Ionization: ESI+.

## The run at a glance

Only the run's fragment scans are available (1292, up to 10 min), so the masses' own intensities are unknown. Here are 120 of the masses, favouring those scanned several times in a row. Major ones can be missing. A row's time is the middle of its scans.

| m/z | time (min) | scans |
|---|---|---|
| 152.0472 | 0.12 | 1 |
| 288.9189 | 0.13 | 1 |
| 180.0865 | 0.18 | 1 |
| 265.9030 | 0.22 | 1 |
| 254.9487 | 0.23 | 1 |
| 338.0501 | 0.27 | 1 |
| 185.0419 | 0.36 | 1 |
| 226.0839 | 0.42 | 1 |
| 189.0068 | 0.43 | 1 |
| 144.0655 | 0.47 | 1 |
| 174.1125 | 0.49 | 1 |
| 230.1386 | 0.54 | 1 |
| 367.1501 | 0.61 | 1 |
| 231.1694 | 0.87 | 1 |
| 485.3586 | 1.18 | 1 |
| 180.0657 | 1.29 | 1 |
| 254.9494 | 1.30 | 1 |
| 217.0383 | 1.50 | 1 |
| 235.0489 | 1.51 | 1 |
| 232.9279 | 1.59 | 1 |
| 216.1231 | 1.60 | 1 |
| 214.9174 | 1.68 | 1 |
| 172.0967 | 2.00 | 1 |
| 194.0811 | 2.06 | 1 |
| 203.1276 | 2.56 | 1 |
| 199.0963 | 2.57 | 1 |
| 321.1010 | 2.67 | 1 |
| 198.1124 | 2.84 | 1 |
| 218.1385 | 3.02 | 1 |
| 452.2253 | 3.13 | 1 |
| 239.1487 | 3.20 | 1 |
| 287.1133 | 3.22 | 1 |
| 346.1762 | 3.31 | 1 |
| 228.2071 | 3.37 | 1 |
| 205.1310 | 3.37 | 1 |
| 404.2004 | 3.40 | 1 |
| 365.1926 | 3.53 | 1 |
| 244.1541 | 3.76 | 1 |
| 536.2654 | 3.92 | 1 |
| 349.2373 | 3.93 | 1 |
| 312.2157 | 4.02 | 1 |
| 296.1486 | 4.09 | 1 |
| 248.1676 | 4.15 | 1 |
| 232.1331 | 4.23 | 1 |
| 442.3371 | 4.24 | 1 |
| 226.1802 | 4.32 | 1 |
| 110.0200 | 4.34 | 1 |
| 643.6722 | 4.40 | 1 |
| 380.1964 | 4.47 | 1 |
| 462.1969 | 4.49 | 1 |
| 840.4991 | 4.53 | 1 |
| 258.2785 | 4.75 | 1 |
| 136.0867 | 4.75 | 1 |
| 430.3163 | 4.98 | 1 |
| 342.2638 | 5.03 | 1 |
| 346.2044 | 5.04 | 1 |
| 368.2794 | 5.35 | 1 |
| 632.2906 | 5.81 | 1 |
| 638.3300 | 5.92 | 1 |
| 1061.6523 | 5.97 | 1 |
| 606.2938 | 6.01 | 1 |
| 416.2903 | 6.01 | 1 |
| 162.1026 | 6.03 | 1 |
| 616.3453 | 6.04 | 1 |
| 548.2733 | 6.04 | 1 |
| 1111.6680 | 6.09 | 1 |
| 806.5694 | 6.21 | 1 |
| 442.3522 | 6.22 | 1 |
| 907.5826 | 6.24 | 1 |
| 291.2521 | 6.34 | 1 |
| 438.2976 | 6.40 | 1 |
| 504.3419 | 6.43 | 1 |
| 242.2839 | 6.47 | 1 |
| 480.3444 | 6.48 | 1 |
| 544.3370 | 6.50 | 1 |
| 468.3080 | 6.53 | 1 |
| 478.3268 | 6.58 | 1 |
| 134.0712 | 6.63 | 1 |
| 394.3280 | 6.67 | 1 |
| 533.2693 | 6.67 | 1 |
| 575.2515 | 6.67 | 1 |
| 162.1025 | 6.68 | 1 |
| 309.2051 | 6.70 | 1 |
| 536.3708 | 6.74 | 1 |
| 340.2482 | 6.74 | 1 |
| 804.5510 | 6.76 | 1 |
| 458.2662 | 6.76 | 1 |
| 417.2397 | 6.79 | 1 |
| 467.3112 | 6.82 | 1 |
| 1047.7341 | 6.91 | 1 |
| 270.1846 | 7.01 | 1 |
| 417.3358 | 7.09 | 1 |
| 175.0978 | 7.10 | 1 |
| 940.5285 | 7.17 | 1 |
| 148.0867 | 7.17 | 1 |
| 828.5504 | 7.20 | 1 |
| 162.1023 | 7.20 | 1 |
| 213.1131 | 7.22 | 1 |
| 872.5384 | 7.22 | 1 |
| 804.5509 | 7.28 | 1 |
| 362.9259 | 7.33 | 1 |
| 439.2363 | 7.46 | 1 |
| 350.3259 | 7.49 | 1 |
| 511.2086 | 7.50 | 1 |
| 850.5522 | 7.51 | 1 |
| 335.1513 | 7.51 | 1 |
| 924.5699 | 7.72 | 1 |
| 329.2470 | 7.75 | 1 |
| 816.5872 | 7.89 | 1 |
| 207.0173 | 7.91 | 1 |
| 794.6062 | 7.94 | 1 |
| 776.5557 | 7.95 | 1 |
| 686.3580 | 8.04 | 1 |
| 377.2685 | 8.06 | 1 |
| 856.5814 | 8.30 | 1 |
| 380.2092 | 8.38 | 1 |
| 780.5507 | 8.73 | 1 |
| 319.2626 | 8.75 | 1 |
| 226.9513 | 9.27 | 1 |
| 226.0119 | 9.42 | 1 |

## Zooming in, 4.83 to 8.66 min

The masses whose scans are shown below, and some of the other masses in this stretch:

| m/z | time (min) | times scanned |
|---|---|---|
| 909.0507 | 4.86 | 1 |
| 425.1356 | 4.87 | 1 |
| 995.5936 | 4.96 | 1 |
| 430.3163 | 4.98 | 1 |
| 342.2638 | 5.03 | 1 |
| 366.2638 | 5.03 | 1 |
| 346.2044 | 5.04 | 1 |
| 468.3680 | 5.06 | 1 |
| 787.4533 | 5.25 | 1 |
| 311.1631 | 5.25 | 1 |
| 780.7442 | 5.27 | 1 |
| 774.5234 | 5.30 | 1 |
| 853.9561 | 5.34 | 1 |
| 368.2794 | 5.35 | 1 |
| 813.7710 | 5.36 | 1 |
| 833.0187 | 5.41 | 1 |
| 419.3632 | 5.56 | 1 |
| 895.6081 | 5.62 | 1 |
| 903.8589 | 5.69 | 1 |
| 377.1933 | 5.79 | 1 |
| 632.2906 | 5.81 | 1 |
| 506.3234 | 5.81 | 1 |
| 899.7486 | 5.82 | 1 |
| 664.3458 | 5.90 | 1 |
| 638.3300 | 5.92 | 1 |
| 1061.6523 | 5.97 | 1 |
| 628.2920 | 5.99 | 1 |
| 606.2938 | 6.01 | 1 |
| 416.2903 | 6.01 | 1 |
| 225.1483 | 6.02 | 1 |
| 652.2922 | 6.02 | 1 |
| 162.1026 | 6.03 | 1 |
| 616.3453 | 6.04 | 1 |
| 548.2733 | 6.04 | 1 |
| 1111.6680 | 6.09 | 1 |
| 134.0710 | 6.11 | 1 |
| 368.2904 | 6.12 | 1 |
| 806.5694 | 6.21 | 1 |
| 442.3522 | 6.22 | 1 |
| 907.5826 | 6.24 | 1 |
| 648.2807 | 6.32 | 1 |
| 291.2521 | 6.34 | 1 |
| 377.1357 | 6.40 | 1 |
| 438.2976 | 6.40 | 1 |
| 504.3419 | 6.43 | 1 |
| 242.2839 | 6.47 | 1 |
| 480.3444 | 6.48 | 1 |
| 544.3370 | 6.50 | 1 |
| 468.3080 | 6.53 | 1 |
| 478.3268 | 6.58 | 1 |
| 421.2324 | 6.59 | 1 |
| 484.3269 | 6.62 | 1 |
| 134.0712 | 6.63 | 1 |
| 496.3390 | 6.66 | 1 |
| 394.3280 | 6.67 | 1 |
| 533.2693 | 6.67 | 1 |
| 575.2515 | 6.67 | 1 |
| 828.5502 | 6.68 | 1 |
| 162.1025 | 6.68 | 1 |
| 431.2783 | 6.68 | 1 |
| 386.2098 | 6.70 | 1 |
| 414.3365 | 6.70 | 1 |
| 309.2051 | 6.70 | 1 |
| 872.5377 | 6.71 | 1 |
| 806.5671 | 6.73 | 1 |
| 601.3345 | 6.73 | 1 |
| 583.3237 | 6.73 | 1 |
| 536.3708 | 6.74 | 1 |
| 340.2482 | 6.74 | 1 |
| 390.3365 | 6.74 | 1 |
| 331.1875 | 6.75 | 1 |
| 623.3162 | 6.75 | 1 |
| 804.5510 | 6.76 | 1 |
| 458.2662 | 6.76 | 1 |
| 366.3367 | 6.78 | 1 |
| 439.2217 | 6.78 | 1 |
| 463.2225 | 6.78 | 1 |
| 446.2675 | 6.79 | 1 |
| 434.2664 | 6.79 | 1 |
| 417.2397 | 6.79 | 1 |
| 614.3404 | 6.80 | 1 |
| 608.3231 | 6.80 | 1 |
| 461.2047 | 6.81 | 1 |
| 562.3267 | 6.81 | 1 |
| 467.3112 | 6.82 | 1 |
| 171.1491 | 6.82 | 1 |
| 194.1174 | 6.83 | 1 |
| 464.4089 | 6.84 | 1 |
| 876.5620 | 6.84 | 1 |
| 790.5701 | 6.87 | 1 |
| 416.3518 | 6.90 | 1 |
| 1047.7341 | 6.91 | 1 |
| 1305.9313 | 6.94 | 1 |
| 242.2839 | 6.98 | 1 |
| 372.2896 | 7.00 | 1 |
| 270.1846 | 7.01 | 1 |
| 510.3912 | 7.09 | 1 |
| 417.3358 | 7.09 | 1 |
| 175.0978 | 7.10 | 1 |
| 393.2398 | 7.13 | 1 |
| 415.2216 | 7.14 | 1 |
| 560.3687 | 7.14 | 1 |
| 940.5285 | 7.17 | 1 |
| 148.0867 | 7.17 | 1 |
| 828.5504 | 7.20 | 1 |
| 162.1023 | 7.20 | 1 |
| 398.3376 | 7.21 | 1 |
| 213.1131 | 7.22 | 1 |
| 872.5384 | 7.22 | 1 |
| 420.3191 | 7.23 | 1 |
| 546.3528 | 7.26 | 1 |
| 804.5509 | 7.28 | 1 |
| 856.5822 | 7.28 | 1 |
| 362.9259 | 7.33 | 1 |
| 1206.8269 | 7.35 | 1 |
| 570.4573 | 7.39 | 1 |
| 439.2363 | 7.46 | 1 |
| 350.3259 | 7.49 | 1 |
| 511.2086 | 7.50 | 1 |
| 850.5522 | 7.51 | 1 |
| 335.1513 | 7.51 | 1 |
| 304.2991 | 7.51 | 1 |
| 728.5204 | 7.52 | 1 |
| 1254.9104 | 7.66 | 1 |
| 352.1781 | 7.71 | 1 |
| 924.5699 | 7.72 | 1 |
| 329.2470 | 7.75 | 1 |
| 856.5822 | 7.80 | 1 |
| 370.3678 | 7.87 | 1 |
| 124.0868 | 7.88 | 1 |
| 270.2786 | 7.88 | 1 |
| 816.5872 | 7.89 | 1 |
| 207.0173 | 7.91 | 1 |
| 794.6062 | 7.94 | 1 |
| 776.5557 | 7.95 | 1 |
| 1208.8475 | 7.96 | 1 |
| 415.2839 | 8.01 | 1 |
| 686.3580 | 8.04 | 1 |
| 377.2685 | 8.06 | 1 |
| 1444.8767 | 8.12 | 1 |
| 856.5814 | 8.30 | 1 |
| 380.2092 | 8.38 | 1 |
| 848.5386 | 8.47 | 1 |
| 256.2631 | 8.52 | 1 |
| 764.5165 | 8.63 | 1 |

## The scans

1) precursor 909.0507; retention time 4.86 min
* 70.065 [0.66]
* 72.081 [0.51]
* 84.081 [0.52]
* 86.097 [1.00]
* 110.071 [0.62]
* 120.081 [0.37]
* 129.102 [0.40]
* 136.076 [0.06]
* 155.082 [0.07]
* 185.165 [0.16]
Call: Fragments with one fitting formula: 155.082 C7H11N2O2+, 136.076 C8H10NO+, 129.102 C6H13N2O+, 120.081 C8H10N+, 110.071 C5H8N3+, 86.097 C5H12N+, 84.081 C5H10N+, 72.081 C4H10N+, 70.065 C4H8N+. Commonly read as 120.081 (phenylalanine immonium), 110.071 (histidine immonium), 86.097 (leucine or isoleucine immonium), though other structures fit. No formula scored well. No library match.

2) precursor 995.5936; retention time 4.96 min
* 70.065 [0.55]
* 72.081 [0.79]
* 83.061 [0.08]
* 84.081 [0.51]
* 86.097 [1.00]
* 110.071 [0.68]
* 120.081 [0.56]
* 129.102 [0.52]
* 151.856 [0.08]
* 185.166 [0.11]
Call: Best ion formula, uncertain: C50H79N10O11+. Estimated probability 0.77.
Peak assignments:
- 70.065 = C4H8N+
- 72.081 = C4H10N+
- 83.061 = C4H7N2+
- 84.081 = C5H10N+
- 86.097 = C5H12N+
- 110.071 = C5H8N3+
- 120.081 = C8H10N+
- 129.102 = C6H13N2O+
- 185.166 = C10H21N2O+

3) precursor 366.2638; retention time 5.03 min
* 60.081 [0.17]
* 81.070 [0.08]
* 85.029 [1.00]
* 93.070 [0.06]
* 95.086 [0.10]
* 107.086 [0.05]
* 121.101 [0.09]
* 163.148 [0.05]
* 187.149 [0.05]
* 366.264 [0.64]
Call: Ion formula C21H36NO4+; adduct and structure open. Estimated probability 1.00. Class: Fatty Acyls.
Peak assignments:
- 60.081 = C3H10N+
- 81.070 = C6H9+
- 85.029 = C4H5O2+
- 93.070 = C7H9+
- 95.086 = C7H11+
- 107.086 = C8H11+
- 121.101 = C9H13+
- 163.148 = C12H19+
- 187.149 = C14H19+
- 366.264 = C21H36NO4+ precursor

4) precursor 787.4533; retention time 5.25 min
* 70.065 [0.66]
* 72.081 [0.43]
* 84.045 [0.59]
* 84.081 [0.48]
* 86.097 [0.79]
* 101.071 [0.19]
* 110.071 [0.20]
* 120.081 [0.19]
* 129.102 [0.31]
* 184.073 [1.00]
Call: Fragments with one fitting formula: 129.102 C6H13N2O+, 120.081 C8H10N+, 110.071 C5H8N3+, 101.071 C4H9N2O+, 86.097 C5H12N+, 84.081 C5H10N+, 84.045 C4H6NO+, 72.081 C4H10N+, 70.065 C4H8N+. Commonly read as 120.081 (phenylalanine immonium), 110.071 (histidine immonium), 84.081 (lysine or pipecolate immonium), though other structures fit. No formula scored well. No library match.

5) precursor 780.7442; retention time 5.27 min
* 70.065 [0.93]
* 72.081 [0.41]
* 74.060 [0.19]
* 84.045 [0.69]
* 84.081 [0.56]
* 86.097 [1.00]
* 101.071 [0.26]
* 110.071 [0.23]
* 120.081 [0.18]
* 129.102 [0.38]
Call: Fragments with one fitting formula: 129.102 C6H13N2O+, 120.081 C8H10N+, 110.071 C5H8N3+, 101.071 C4H9N2O+, 86.097 C5H12N+, 84.081 C5H10N+, 84.045 C4H6NO+, 74.060 C3H8NO+, 72.081 C4H10N+, 70.065 C4H8N+. Commonly read as 120.081 (phenylalanine immonium), 110.071 (histidine immonium), 84.081 (lysine or pipecolate immonium), though other structures fit. No formula scored well. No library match.

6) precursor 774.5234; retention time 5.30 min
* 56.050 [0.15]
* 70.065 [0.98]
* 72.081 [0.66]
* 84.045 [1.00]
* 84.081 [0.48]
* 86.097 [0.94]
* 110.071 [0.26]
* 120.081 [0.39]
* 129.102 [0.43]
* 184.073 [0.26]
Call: Fragments with one fitting formula: 129.102 C6H13N2O+, 120.081 C8H10N+, 110.071 C5H8N3+, 86.097 C5H12N+, 84.081 C5H10N+, 84.045 C4H6NO+, 72.081 C4H10N+, 70.065 C4H8N+, 56.050 C3H6N+. Commonly read as 120.081 (phenylalanine immonium), 110.071 (histidine immonium), 84.081 (lysine or pipecolate immonium), though other structures fit. No formula scored well. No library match.

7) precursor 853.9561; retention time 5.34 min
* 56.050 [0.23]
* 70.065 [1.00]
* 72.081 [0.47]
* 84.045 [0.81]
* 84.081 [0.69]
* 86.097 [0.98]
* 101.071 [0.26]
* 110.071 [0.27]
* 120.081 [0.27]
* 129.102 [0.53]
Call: Fragments with one fitting formula: 129.102 C6H13N2O+, 120.081 C8H10N+, 110.071 C5H8N3+, 101.071 C4H9N2O+, 86.097 C5H12N+, 84.081 C5H10N+, 84.045 C4H6NO+, 72.081 C4H10N+, 70.065 C4H8N+, 56.050 C3H6N+. Commonly read as 120.081 (phenylalanine immonium), 110.071 (histidine immonium), 86.097 (leucine or isoleucine immonium), though other structures fit. No formula scored well. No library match.

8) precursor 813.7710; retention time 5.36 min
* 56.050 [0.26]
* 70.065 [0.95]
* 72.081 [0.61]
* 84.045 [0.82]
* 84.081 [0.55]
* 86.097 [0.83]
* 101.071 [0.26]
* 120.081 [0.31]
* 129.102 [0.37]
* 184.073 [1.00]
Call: Fragments with one fitting formula: 129.102 C6H13N2O+, 120.081 C8H10N+, 101.071 C4H9N2O+, 86.097 C5H12N+, 84.081 C5H10N+, 84.045 C4H6NO+, 72.081 C4H10N+, 70.065 C4H8N+, 56.050 C3H6N+. Commonly read as 120.081 (phenylalanine immonium), 84.081 (lysine or pipecolate immonium), 84.045 (glutamate or glutamine fragment), though other structures fit. No formula scored well. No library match.

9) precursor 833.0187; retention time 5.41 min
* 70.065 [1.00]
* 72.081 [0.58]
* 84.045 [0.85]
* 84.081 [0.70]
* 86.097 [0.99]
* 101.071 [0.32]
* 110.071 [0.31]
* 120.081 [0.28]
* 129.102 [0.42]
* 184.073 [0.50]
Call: Fragments with one fitting formula: 129.102 C6H13N2O+, 120.081 C8H10N+, 110.071 C5H8N3+, 101.071 C4H9N2O+, 86.097 C5H12N+, 84.081 C5H10N+, 84.045 C4H6NO+, 72.081 C4H10N+, 70.065 C4H8N+. Commonly read as 120.081 (phenylalanine immonium), 110.071 (histidine immonium), 84.081 (lysine or pipecolate immonium), though other structures fit. No formula scored well. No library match.

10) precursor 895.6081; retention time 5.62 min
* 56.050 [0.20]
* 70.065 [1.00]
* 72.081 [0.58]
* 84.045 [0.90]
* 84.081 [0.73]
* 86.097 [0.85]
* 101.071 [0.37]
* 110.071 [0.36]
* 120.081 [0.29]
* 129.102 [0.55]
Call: Fragments with one fitting formula: 129.102 C6H13N2O+, 120.081 C8H10N+, 110.071 C5H8N3+, 101.071 C4H9N2O+, 86.097 C5H12N+, 84.081 C5H10N+, 84.045 C4H6NO+, 72.081 C4H10N+, 70.065 C4H8N+, 56.050 C3H6N+. Commonly read as 120.081 (phenylalanine immonium), 110.071 (histidine immonium), 86.097 (leucine or isoleucine immonium), though other structures fit. No formula scored well. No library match.

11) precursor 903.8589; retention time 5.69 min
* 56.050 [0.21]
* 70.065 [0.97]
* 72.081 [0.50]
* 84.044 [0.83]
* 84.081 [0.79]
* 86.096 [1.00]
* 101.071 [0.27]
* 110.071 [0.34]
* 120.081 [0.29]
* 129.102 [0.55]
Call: Fragments with one fitting formula: 129.102 C6H13N2O+, 120.081 C8H10N+, 110.071 C5H8N3+, 101.071 C4H9N2O+, 86.096 C5H12N+, 84.081 C5H10N+, 84.044 C4H6NO+, 72.081 C4H10N+, 70.065 C4H8N+, 56.050 C3H6N+. Commonly read as 120.081 (phenylalanine immonium), 110.071 (histidine immonium), 86.096 (leucine or isoleucine immonium), though other structures fit. No formula scored well. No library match.

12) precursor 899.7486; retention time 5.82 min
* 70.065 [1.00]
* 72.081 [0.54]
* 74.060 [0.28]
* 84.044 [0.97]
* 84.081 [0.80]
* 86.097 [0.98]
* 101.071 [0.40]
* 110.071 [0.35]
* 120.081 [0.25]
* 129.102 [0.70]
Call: Fragments with one fitting formula: 129.102 C6H13N2O+, 120.081 C8H10N+, 110.071 C5H8N3+, 101.071 C4H9N2O+, 86.097 C5H12N+, 84.081 C5H10N+, 84.044 C4H6NO+, 74.060 C3H8NO+, 72.081 C4H10N+, 70.065 C4H8N+. Commonly read as 120.081 (phenylalanine immonium), 110.071 (histidine immonium), 86.097 (leucine or isoleucine immonium), though other structures fit. No formula scored well. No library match.

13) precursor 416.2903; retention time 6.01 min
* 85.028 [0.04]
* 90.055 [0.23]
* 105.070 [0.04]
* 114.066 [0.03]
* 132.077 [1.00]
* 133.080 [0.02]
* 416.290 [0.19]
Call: Ranked ion formulas (unconfirmed): C24H38N3O3+, score 0.85. The first would be C24H37N3O3 as [M+H]+. If C24H38N3O3+: fragments: 132.077 C4H10N3O2+, 105.070 C8H9+, 90.055 C3H8NO2+, 85.028 C4H5O2+. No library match.

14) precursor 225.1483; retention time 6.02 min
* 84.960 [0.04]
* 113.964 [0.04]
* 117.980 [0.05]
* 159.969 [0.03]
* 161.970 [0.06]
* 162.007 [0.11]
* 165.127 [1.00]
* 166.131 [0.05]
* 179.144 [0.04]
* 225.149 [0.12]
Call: Ion formula C13H21O3+; adduct and structure open. Estimated probability 0.98.
Possible structures for C13H20O3 [M+H]+ (probability):
- 20% (1-methyl-3-oxo-2-pent-2-enylcyclopentyl) acetate, CCC=CCC1C(=O)CCC1(C)OC(C)=O
- 80% none of these
Peak assignments:
- 165.127 = C11H17O+ loss of C2H4O2
- 225.149 = C13H21O3+ precursor

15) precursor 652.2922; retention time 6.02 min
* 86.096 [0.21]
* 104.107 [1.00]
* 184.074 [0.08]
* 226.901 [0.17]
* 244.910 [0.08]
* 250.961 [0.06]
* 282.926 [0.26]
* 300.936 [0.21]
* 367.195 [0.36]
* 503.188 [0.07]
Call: Fragments with one fitting formula: 104.107 C5H14NO+, 86.096 C5H12N+. Commonly read as 104.107 (choline), though other structures fit. No formula scored well. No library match.

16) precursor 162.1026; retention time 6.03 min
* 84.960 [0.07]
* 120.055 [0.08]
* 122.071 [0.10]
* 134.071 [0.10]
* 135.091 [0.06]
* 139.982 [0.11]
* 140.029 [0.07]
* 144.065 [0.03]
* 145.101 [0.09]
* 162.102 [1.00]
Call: Best ion formula, uncertain: C9H12N3+. This scan alone may not settle the call.

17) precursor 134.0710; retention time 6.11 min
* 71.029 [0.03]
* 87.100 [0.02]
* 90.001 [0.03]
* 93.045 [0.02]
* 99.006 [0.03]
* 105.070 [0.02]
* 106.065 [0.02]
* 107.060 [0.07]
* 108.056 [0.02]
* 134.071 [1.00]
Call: Ion formula C7H8N3+; adduct and structure open. Estimated probability 0.97.
Peak assignments:
- 93.045 = C5H5N2+ loss of C2H3N
- 107.060 = C6H7N2+ loss of HCN
- 108.056 = C5H6N3+ loss of C2H2
- 134.071 = C7H8N3+ precursor

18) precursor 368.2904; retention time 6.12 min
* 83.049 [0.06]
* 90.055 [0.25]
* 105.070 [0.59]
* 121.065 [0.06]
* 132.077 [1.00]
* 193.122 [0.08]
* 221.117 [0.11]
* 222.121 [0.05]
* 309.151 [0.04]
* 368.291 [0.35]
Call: Best ion formula, uncertain: C20H38N3O3+. Estimated probability 0.56.
Peak assignments:
- 83.049 = C5H7O+
- 90.055 = C3H8NO2+
- 105.070 = C8H9+
- 121.065 = C8H9O+
- 132.077 = C4H10N3O2+
- 193.122 = C12H17O2+
- 368.291 = C20H38N3O3+ precursor

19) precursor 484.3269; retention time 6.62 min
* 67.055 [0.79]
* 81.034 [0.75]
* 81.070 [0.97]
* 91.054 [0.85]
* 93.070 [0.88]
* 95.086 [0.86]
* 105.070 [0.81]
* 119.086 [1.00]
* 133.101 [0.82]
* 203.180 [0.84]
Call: Ion C26H46NO7+, likely [M+NH4]+ of C26H42O7; structure open. Estimated probability 0.96.
Peak assignments:
- 67.055 = C5H7+
- 81.034 = C5H5O+
- 81.070 = C6H9+
- 91.054 = C7H7+
- 93.070 = C7H9+
- 95.086 = C7H11+
- 105.070 = C8H9+
- 119.086 = C9H11+
- 133.101 = C10H13+
- 203.180 = C15H23+

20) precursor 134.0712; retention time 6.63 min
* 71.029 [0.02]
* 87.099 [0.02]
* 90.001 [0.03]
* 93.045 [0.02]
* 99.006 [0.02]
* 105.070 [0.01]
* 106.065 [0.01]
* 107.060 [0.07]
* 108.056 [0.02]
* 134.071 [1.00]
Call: Ion formula C7H8N3+; adduct and structure open. Estimated probability 0.97.
Peak assignments:
- 93.045 = C5H5N2+ loss of C2H3N
- 107.060 = C6H7N2+ loss of HCN
- 108.056 = C5H6N3+ loss of C2H2
- 134.071 = C7H8N3+ precursor

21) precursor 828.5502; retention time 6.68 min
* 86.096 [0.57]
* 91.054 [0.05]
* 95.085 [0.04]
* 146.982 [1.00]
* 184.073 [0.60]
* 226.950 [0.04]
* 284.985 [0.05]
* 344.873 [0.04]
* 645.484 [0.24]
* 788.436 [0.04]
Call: Likely the lipid PC 38:6 (C46H80NO8P, [M+Na]+). Estimated probability 0.88.
Peak assignments:
- 86.096 = C5H12N+
- 91.054 = C7H7+
- 95.085 = C7H11+
- 146.982 = C2H5NaO4P+

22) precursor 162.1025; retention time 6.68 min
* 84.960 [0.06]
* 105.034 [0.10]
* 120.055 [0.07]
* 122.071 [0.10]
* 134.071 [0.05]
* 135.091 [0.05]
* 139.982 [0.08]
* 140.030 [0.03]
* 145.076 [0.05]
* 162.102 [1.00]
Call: Ion formula C9H12N3+; adduct and structure open. This scan alone may not settle the call.

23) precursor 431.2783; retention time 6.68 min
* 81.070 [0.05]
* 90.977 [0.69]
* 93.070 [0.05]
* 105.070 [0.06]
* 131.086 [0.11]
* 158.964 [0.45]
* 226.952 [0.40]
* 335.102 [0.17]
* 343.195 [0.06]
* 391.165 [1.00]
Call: Ion formula C26H39O5+; adduct and structure open. This scan alone may not settle the call. Much of the strong signal is not assigned to this ion.

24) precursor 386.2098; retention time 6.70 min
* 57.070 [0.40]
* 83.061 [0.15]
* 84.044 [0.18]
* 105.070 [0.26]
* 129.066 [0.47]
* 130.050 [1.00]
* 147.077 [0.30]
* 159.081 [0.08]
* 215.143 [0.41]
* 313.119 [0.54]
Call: Fragments with one fitting formula: 147.077 C5H11N2O3+, 130.050 C5H8NO3+, 129.066 C5H9N2O2+, 105.070 C8H9+, 84.044 C4H6NO+, 83.061 C4H7N2+, 57.070 C4H9+. Commonly read as 84.044 (glutamate or glutamine fragment), though other structures fit. No formula scored well. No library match.

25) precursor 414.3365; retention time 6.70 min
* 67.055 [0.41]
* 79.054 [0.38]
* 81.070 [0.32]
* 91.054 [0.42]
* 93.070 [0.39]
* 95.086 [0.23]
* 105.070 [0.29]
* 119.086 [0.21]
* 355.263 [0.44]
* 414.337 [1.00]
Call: Likely the lipid FA 22:6 ester of choline (C27H44NO2, [M]+). Estimated probability 0.75.
Peak assignments:
- 67.055 = C5H7+
- 79.054 = C6H7+
- 81.070 = C6H9+
- 91.054 = C7H7+
- 93.070 = C7H9+
- 95.086 = C7H11+
- 105.070 = C8H9+
- 119.086 = C9H11+
- 355.263 = C24H35O2+ loss of C3H9N
- 414.337 = C27H44NO2+ precursor

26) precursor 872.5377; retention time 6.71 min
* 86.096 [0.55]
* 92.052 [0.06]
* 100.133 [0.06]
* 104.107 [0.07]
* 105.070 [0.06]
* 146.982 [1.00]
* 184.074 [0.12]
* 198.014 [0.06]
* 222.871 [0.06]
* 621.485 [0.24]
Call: Fragments with one fitting formula: 105.070 C8H9+, 104.107 C5H14NO+, 86.096 C5H12N+. No formula scored well. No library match.

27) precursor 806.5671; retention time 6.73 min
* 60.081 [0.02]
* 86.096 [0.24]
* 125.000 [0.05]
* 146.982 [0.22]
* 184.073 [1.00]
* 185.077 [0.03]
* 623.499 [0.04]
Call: Comes out with scan 21, and the two masses fit one molecule, C46H80NO8P, as [M+Na]+ there and [M+H]+ here. [M+H]+ of PC 38:6, C46H80NO8P. Estimated probability 0.96.
Peak assignments:
- 86.096 = C5H12N+
- 125.000 = C2H6O4P+
- 184.073 = C5H15NO4P+
- 623.499 = C34H72O7P+

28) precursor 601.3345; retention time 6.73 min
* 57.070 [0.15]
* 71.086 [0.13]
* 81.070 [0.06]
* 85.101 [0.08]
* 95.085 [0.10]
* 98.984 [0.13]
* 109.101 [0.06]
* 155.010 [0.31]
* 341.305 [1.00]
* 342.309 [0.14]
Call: Likely the lipid LPI 18:0 (C27H53O12P, [M+H]+). Estimated probability 0.73.
Peak assignments:
- 57.070 = C4H9+
- 71.086 = C5H11+
- 81.070 = C6H9+
- 85.101 = C6H13+
- 95.085 = C7H11+
- 98.984 = H4O4P+
- 109.101 = C8H13+
- 155.010 = C3H8O5P+
- 341.305 = C21H41O3+

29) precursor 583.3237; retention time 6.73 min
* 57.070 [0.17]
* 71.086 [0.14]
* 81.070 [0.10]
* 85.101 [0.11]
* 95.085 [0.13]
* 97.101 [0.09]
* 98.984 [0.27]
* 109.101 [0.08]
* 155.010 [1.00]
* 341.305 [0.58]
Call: Comes out with scan 28, and the two masses fit one molecule, C27H53O12P, as [M+H]+ there and [M+H-H2O]+ here. Likely the lipid LPI 18:0 (C27H53O12P, [M+H-H2O]+). Estimated probability 0.81.
Peak assignments:
- 57.070 = C4H9+
- 71.086 = C5H11+
- 81.070 = C6H9+
- 85.101 = C6H13+
- 95.085 = C7H11+
- 97.101 = C7H13+
- 98.984 = H4O4P+
- 109.101 = C8H13+
- 155.010 = C3H8O5P+
- 341.305 = C21H41O3+

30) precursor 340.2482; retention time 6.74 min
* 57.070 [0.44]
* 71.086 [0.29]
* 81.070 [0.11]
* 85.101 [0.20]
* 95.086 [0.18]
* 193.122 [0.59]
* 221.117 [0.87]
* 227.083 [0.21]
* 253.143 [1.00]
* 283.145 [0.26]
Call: Ion C19H34NO4+, likely [M+NH4]+ of C19H30O4; structure open. Estimated probability 0.85.
Peak assignments:
- 57.070 = C4H9+
- 71.086 = C5H11+
- 81.070 = C6H9+
- 85.101 = C6H13+
- 95.086 = C7H11+
- 193.122 = C12H17O2+
- 253.143 = C14H21O4+ loss of C5H13N

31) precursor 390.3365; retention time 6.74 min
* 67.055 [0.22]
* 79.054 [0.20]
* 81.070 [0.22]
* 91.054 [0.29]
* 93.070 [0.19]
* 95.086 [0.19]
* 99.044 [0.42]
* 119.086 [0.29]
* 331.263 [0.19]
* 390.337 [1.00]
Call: Likely the lipid FA 20:4 ester of choline (C25H44NO2, [M]+). Estimated probability 0.72.
Peak assignments:
- 67.055 = C5H7+
- 79.054 = C6H7+
- 81.070 = C6H9+
- 91.054 = C7H7+
- 93.070 = C7H9+
- 95.086 = C7H11+
- 99.044 = C5H7O2+
- 119.086 = C9H11+
- 331.263 = C22H35O2+ loss of C3H9N
- 390.337 = C25H44NO2+ precursor

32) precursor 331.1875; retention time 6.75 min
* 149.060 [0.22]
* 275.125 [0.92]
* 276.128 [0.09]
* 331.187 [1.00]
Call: Best ion formula, uncertain: C18H28NaO4+. This scan alone may not settle the call. Estimated probability 0.86.
Peak assignments:
- 149.060 = C9H9O2+
- 275.125 = C14H20NaO4+ loss of C4H8
- 331.187 = C18H28NaO4+ precursor

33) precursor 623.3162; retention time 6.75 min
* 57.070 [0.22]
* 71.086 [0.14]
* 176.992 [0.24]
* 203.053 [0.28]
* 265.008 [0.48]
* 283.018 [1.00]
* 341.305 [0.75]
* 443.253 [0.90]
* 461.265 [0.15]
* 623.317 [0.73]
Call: Appears at about the same time as scan 28, and together they fit one molecule, C27H53O12P, as [M+H]+ there and [M+Na]+ here. Likely the lipid LPI 18:0 (C27H53O12P, [M+Na]+). Estimated probability 0.72.
Peak assignments:
- 57.070 = C4H9+
- 71.086 = C5H11+
- 176.992 = C3H7NaO5P+
- 203.053 = C6H12NaO6+
- 265.008 = C6H11NaO8P+
- 283.018 = C6H13NaO9P+
- 341.305 = C21H41O3+
- 443.253 = C21H41NaO6P+
- 461.265 = C21H43NaO7P+
- 623.317 = C27H53NaO12P+ precursor

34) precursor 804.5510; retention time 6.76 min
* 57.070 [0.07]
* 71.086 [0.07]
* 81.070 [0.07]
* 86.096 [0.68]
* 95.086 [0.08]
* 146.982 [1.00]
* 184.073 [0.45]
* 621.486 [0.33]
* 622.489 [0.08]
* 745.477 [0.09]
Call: Ion C44H80NNaO8P+, likely [M+Na]+ of C44H80NO8P; structure open. Estimated probability 0.75. Class: Glycerophospholipids.
Peak assignments:
- 57.070 = C4H9+
- 71.086 = C5H11+
- 81.070 = C6H9+
- 86.096 = C5H12N+
- 95.086 = C7H11+
- 146.982 = C2H5NaO4P+
- 745.477 = C41H71NaO8P+ loss of C3H9N

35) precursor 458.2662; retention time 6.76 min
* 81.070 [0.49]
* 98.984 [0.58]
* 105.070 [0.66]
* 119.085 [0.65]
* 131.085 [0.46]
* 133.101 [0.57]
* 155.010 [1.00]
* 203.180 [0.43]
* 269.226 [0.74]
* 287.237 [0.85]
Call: Ranked ion formulas (unconfirmed): C23H41NO6P+, score 0.81. The first would be C23H40NO6P as [M+H]+. If C23H41NO6P+: fragments: 287.237 C20H31O+, 269.226 C20H29+, 203.180 C15H23+, 155.010 C3H8O5P+, 133.101 C10H13+, 131.085 C10H11+, 119.085 C9H11+, 105.070 C8H9+, 98.984 H4O4P+, 81.070 C6H9+. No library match.

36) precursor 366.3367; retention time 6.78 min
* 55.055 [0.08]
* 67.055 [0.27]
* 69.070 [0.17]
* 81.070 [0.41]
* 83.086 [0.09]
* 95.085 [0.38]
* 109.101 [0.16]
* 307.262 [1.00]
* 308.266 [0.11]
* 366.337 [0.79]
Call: A weak lead: FA 18:2 ester of choline, C23H44NO2, [M]+. Estimated probability 0.65.
Peak assignments:
- 55.055 = C4H7+
- 67.055 = C5H7+
- 69.070 = C5H9+
- 81.070 = C6H9+
- 83.086 = C6H11+
- 95.085 = C7H11+
- 109.101 = C8H13+
- 307.262 = C20H35O2+ loss of C3H9N
- 366.337 = C23H44NO2+ precursor

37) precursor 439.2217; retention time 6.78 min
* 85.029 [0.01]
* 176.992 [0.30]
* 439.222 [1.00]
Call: Best ion formula, uncertain: C21H37NaO6P+. Estimated probability 0.57.
Peak assignments:
- 176.992 = C3H7NaO5P+
- 439.222 = C21H37NaO6P+ precursor

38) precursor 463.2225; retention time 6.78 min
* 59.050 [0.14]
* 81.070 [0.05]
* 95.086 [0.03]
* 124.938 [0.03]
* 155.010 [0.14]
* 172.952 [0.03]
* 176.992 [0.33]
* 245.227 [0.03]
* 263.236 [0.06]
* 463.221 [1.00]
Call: Fragments with one fitting formula: 95.086 C7H11+, 81.070 C6H9+, 59.050 C3H7O+. No formula scored well. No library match.

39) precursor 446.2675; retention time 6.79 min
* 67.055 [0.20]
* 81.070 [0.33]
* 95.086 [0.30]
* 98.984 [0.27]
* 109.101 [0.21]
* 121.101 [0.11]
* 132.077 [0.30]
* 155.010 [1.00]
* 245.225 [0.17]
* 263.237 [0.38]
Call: Fragments with one fitting formula: 121.101 C9H13+, 109.101 C8H13+, 95.086 C7H11+, 81.070 C6H9+, 67.055 C5H7+. No formula scored well. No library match.

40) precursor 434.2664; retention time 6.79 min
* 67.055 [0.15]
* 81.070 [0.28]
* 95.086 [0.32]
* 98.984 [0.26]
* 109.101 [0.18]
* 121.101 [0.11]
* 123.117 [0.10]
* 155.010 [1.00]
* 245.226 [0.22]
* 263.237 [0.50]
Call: Best ion formula, uncertain: C21H41NO6P+. Estimated probability 0.53.
Possible structures for C21H37O6P [M+NH4]+ (probability):
- 44% CPA(18:2(9Z,12Z)/0:0), CCCCCC=CCC=CCCCCCCCC(=O)OCC1COP(=O)(O)O1
- 56% none of these
Peak assignments:
- 67.055 = C5H7+
- 81.070 = C6H9+
- 95.086 = C7H11+
- 98.984 = H4O4P+
- 109.101 = C8H13+
- 121.101 = C9H13+
- 123.117 = C9H15+
- 155.010 = C3H8O5P+
- 245.226 = C18H29+
- 263.237 = C18H31O+

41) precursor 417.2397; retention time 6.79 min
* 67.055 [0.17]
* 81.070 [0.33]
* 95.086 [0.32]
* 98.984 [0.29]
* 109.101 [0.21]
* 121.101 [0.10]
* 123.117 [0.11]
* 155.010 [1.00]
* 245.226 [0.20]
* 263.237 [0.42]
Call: Best ion formula, uncertain: C21H38O6P+. Estimated probability 0.64.
Possible structures for C21H37O6P [M+H]+ (probability):
- 43% CPA(18:2(9Z,12Z)/0:0), CCCCCC=CCC=CCCCCCCCC(=O)OCC1COP(=O)(O)O1
- 57% none of these
Peak assignments:
- 67.055 = C5H7+
- 81.070 = C6H9+
- 95.086 = C7H11+
- 98.984 = H4O4P+
- 109.101 = C8H13+
- 121.101 = C9H13+
- 123.117 = C9H15+
- 155.010 = C3H8O5P+
- 245.226 = C18H29+
- 263.237 = C18H31O+

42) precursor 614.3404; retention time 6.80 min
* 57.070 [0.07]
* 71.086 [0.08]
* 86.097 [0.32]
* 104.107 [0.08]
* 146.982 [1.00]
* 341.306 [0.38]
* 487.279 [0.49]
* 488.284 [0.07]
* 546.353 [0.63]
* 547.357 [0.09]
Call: Fragments with one fitting formula: 104.107 C5H14NO+, 86.097 C5H12N+, 71.086 C5H11+, 57.070 C4H9+. Commonly read as 86.097 (leucine or isoleucine immonium), though other structures fit. No formula scored well. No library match.

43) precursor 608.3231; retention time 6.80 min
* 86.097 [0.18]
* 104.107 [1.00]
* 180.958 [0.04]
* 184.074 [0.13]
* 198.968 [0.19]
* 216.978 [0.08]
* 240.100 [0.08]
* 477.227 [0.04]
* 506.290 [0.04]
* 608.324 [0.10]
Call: Fragments with one fitting formula: 104.107 C5H14NO+, 86.097 C5H12N+. Commonly read as 104.107 (choline), though other structures fit. No formula scored well. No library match.

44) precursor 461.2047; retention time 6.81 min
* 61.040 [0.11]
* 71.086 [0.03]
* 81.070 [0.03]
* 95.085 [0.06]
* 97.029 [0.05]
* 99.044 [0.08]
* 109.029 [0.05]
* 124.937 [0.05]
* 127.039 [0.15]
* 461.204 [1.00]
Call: Fragments with one fitting formula: 127.039 C6H7O3+, 109.029 C6H5O2+, 99.044 C5H7O2+, 97.029 C5H5O2+, 95.085 C7H11+, 81.070 C6H9+, 71.086 C5H11+. Ranked ion formulas (unconfirmed): C20H34N2O8P+, score 0.18. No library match.

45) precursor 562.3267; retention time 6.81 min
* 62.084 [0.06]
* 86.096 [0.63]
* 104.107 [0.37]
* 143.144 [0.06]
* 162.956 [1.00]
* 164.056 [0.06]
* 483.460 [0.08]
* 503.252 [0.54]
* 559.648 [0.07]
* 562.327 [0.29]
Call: Likely the lipid LPC 18:0 (C26H54NO7P, [M+K]+). Estimated probability 0.77.
Peak assignments:
- 86.096 = C5H12N+
- 104.107 = C5H14NO+
- 143.144 = C9H19O+
- 162.956 = C2H5KO4P+
- 503.252 = C23H45KO7P+ loss of C3H9N
- 562.327 = C26H54KNO7P+ precursor

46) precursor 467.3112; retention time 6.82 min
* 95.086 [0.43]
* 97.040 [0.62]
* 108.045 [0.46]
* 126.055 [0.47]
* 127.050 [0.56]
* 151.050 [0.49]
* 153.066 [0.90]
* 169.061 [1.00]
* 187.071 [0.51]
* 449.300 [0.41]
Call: Best ion formula, uncertain: C25H43N2O6+. Estimated probability 0.82.
Peak assignments:
- 95.086 = C7H11+
- 97.040 = C4H5N2O+
- 108.045 = C6H6NO+
- 126.055 = C6H8NO2+
- 127.050 = C5H7N2O2+
- 151.050 = C7H7N2O2+
- 153.066 = C7H9N2O2+
- 169.061 = C7H9N2O3+
- 187.071 = C7H11N2O4+
- 449.300 = C25H41N2O5+ loss of H2O

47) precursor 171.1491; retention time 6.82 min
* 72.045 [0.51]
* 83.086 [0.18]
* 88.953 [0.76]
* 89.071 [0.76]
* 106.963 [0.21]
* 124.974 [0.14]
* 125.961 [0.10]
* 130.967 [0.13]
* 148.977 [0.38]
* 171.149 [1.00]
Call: Ion C9H19N2O+, likely [M+H]+ of C9H18N2O; structure open.

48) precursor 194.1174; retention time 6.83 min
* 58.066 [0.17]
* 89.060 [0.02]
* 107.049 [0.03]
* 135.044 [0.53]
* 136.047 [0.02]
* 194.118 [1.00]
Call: Tentatively (4-carboxyphenyl)methyl-trimethylazanium, C[N+](C)(C)Cc1ccc(C(=O)O)cc1 (C11H16NO2, [M]+). Estimated probability 0.58.
Possible structures for C11H16NO2 [M]+ (probability):
- 58% (4-carboxyphenyl)methyl-trimethylazanium, C[N+](C)(C)Cc1ccc(C(=O)O)cc1
- 6% (3-carboxyphenyl)methyl-trimethylazanium, C[N+](C)(C)Cc1cccc(C(=O)O)c1
- 36% none of these
Peak assignments:
- 58.066 = C3H8N+
- 107.049 = C7H7O+ loss of C4H9NO
- 135.044 = C8H7O2+ loss of C3H9N
- 194.118 = C11H16NO2+ precursor

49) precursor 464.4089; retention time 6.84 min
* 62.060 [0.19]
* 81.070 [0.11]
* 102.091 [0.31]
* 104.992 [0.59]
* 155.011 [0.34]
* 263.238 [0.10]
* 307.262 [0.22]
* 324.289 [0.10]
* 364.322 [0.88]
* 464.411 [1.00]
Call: Ion C29H54NO3+, likely [M+H]+ of C29H53NO3; structure open. Estimated probability 0.78. Class: Fatty Acyls.
Possible structures for C29H53NO3 [M+H]+ (probability):
- 20% CCCCCC=CCC=CCCCCCCCC(=O)OCCN1C(C)(C)CC(O)CC1(C)C (in silico)
- 80% none of these
Peak assignments:
- 62.060 = C2H8NO+
- 81.070 = C6H9+
- 102.091 = C5H12NO+
- 263.238 = C18H31O+
- 307.262 = C20H35O2+
- 324.289 = C20H38NO2+
- 364.322 = C23H42NO2+
- 464.411 = C29H54NO3+ precursor

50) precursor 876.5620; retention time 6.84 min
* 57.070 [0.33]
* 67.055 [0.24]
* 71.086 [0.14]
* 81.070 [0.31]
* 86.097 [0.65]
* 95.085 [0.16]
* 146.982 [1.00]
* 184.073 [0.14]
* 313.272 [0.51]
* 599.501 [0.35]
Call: Fragments with one fitting formula: 95.085 C7H11+, 86.097 C5H12N+, 81.070 C6H9+, 71.086 C5H11+, 67.055 C5H7+, 57.070 C4H9+. No formula scored well. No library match.

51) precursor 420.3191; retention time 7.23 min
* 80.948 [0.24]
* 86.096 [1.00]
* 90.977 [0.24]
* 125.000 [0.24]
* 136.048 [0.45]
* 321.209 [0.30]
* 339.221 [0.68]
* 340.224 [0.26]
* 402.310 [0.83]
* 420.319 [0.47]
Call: Ion C22H43N3NaO3+, likely [M+Na]+ of C22H43N3O3; structure open. Estimated probability 0.91. Class: Carboxylic acids and derivatives. This ion alone may not settle the call.
Peak assignments:
- 86.096 = C5H12N+
- 136.048 = C4H7N3NaO+
- 402.310 = C22H41N3NaO2+ loss of H2O
- 420.319 = C22H43N3NaO3+ precursor

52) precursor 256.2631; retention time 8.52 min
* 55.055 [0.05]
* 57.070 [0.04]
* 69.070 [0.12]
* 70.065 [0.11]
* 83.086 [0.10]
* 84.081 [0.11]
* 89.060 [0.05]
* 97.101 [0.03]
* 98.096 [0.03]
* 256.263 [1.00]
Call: Ion C16H34NO+, likely [M+H]+ of C16H33NO; structure open. Estimated probability 0.85.
Peak assignments:
- 55.055 = C4H7+
- 57.070 = C4H9+
- 69.070 = C5H9+
- 70.065 = C4H8N+
- 83.086 = C6H11+
- 84.081 = C5H10N+
- 97.101 = C7H13+
- 98.096 = C6H12N+
- 256.263 = C16H34NO+ precursor

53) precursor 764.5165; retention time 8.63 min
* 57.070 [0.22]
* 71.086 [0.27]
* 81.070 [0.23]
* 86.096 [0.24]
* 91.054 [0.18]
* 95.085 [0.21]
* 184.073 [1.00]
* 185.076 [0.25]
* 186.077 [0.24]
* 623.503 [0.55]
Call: Ion formula C41H76NNaO8P+; adduct and structure open. Estimated probability 0.91. Class: Glycerophospholipids. This ion alone may not settle the call.
Peak assignments:
- 57.070 = C4H9+
- 71.086 = C5H11+
- 81.070 = C6H9+
- 86.096 = C5H12N+
- 91.054 = C7H7+
- 95.085 = C7H11+

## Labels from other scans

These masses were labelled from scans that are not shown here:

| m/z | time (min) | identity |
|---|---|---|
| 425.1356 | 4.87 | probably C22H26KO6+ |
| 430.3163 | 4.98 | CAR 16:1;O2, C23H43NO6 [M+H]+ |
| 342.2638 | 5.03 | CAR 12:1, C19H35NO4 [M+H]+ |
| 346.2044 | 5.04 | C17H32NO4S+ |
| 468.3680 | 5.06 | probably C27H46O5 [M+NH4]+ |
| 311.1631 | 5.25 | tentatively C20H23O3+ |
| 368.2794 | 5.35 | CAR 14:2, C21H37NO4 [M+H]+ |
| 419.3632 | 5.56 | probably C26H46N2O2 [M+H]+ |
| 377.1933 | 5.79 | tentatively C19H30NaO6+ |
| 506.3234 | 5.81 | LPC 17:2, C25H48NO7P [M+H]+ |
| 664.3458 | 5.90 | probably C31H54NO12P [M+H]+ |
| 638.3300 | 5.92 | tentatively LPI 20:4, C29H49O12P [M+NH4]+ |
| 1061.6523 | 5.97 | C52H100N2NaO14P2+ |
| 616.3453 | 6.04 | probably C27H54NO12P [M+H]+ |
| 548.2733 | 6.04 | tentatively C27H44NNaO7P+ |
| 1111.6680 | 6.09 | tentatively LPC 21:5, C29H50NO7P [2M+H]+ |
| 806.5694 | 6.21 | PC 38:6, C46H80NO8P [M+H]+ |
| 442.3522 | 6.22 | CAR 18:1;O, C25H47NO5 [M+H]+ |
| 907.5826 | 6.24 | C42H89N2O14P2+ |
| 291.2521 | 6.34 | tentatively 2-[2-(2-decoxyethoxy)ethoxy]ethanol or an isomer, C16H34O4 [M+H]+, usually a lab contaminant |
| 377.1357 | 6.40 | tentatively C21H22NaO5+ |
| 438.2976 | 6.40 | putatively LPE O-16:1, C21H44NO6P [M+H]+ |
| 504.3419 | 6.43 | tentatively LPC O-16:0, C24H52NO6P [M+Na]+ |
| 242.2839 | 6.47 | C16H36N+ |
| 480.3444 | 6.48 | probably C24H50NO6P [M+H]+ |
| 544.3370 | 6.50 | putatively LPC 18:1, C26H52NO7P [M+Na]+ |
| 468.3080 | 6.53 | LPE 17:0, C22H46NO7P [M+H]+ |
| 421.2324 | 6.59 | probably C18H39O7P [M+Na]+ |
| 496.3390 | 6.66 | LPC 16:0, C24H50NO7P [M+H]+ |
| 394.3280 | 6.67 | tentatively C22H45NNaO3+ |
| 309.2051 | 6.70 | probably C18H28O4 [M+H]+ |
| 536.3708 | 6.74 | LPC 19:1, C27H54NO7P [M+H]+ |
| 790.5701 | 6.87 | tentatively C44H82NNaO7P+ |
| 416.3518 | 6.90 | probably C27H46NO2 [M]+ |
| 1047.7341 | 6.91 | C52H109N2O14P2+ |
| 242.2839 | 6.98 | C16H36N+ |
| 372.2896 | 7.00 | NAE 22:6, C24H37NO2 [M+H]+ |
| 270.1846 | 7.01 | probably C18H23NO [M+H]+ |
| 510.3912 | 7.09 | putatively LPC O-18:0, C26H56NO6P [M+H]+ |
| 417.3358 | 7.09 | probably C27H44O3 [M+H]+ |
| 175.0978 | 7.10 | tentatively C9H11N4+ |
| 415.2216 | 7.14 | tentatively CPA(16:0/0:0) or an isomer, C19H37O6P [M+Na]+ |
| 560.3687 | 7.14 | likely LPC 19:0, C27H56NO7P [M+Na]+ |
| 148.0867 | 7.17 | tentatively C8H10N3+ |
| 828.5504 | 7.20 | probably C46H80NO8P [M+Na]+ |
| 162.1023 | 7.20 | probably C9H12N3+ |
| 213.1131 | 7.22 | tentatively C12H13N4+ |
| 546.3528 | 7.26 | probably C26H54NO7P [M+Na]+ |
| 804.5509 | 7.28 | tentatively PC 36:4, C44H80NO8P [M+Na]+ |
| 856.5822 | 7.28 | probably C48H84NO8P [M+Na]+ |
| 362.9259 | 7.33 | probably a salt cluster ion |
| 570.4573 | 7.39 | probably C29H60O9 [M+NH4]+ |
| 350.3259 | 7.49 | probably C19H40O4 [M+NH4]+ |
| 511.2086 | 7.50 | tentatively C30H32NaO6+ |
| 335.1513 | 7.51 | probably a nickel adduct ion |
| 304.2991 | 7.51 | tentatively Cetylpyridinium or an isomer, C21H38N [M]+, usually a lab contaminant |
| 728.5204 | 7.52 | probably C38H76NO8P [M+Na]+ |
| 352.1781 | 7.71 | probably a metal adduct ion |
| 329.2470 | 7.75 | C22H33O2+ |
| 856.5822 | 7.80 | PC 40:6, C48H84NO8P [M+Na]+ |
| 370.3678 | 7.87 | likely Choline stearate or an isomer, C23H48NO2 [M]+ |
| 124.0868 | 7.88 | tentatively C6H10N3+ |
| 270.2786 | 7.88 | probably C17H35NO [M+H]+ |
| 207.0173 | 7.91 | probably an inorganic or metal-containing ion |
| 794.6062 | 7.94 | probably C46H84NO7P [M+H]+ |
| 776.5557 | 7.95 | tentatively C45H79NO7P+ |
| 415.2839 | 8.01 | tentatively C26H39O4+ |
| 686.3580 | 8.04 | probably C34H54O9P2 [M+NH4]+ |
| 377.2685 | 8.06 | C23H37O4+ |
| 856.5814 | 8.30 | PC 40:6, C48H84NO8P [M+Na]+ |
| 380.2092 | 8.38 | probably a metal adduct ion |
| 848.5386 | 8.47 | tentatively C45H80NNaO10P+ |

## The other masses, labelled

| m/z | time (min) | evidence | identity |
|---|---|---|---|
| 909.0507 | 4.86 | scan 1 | no label |
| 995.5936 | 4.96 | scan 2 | tentatively C50H79N10O11+ |
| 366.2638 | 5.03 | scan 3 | C21H36NO4+ |
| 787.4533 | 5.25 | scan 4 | no label |
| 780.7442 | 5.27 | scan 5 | no label |
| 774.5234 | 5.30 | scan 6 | no label |
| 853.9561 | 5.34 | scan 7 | no label |
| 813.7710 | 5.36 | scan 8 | no label |
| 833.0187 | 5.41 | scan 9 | no label |
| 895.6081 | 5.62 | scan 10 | no label |
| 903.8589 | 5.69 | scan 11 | no label |
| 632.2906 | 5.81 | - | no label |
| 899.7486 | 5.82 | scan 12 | no label |
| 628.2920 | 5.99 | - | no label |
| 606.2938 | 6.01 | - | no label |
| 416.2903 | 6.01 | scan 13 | no label |
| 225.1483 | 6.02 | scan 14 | C13H21O3+ |
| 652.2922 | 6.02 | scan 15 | no label |
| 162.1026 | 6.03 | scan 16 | tentatively C9H12N3+ |
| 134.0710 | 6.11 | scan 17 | C7H8N3+ |
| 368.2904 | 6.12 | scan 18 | tentatively C20H38N3O3+ |
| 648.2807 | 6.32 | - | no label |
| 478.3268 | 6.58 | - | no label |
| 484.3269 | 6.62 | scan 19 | probably C26H42O7 [M+NH4]+ |
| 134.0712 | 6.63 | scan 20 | C7H8N3+ |
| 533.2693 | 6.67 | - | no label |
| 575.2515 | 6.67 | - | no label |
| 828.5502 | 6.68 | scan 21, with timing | probably [M+Na]+ of the molecule that gives 806.5671 (PC 38:6) |
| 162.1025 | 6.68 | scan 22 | probably C9H12N3+ |
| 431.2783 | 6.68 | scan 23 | probably C26H39O5+ (the spectrum may be mixed) |
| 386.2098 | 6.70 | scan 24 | no label |
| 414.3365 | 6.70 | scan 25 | likely FA 22:6 ester of choline, C27H44NO2 [M]+ |
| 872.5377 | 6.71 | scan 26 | no label |
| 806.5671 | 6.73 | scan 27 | PC 38:6, C46H80NO8P [M+H]+ |
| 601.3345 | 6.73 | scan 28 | likely LPI 18:0, C27H53O12P [M+H]+ |
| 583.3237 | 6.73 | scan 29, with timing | probably [M+H-H2O]+ of the molecule that gives 601.3345 (likely LPI 18:0) |
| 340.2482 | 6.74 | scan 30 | probably C19H30O4 [M+NH4]+ |
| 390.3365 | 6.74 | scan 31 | likely FA 20:4 ester of choline, C25H44NO2 [M]+ |
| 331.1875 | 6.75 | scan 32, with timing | probably [M+Na]+ of the molecule that gives 309.2051 (C18H28O4) |
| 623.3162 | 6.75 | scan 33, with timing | probably [M+Na]+ of the molecule that gives 601.3345 (likely LPI 18:0) |
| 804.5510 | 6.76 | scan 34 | probably C44H80NO8P [M+Na]+ |
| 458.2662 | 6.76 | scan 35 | no label |
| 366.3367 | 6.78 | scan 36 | tentatively FA 18:2 ester of choline, C23H44NO2 [M]+ |
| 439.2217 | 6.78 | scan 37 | tentatively C21H37NaO6P+ |
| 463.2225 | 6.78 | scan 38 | no label |
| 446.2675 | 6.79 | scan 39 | no label |
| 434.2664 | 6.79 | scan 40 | tentatively C21H41NO6P+ |
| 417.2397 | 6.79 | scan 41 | tentatively C21H38O6P+ |
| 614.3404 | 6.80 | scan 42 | no label |
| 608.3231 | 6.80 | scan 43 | no label |
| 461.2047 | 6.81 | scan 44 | no label |
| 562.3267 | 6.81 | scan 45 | likely LPC 18:0, C26H54NO7P [M+K]+ |
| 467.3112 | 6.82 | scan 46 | tentatively C25H43N2O6+ |
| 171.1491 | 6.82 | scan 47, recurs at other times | probably C9H18N2O [M+H]+ (perhaps background, or a peak's tail) |
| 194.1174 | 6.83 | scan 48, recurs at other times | tentatively (4-carboxyphenyl)methyl-trimethylazanium, C11H16NO2 [M]+, usually a lab contaminant (perhaps background, or a peak's tail) |
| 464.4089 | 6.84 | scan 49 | probably C29H53NO3 [M+H]+ |
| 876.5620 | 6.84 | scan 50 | no label |
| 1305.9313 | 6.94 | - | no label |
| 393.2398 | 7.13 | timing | probably [M+H]+ of the molecule that gives 415.2216 (tentatively CPA(16:0/0:0) or an isomer) |
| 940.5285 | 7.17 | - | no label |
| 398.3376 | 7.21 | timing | probably [M+H]+ of the molecule that gives 420.3191 (C22H43N3O3) |
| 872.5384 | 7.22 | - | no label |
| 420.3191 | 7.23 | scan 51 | probably C22H43N3O3 [M+Na]+ |
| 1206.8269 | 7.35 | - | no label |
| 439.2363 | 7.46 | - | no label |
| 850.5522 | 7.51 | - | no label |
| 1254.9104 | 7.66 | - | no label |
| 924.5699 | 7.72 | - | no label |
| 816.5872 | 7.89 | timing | probably [M+Na]+ of the molecule that gives 794.6062 (C46H84NO7P) |
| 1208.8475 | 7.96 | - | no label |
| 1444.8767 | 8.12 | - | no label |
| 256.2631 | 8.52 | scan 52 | probably C16H33NO [M+H]+ |
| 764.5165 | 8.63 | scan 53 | probably C41H76NNaO8P+ |

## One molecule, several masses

- At 6.70 min, 2 masses probably come from one molecule, C18H28O4: 309.2051 [M+H]+ and 331.1875 [M+Na]+.
- At 6.73 min, 2 masses probably come from one molecule, PC 38:6 (C46H80NO8P): 806.5671 [M+H]+ and 828.5502 [M+Na]+.
- At 6.73 min, 3 masses probably come from one molecule, likely LPI 18:0 (C27H53O12P): 601.3345 [M+H]+, 623.3162 [M+Na]+ and 583.3237 [M+H-H2O]+.
- At 7.14 min, 2 masses probably come from one molecule, tentatively CPA(16:0/0:0) or an isomer (C19H37O6P): 415.2216 [M+Na]+ and 393.2398 [M+H]+.
- At 7.23 min, 2 masses probably come from one molecule, C22H43N3O3: 420.3191 [M+Na]+ and 398.3376 [M+H]+.
- At 7.94 min, 2 masses probably come from one molecule, C46H84NO7P: 794.6062 [M+H]+ and 816.5872 [M+Na]+.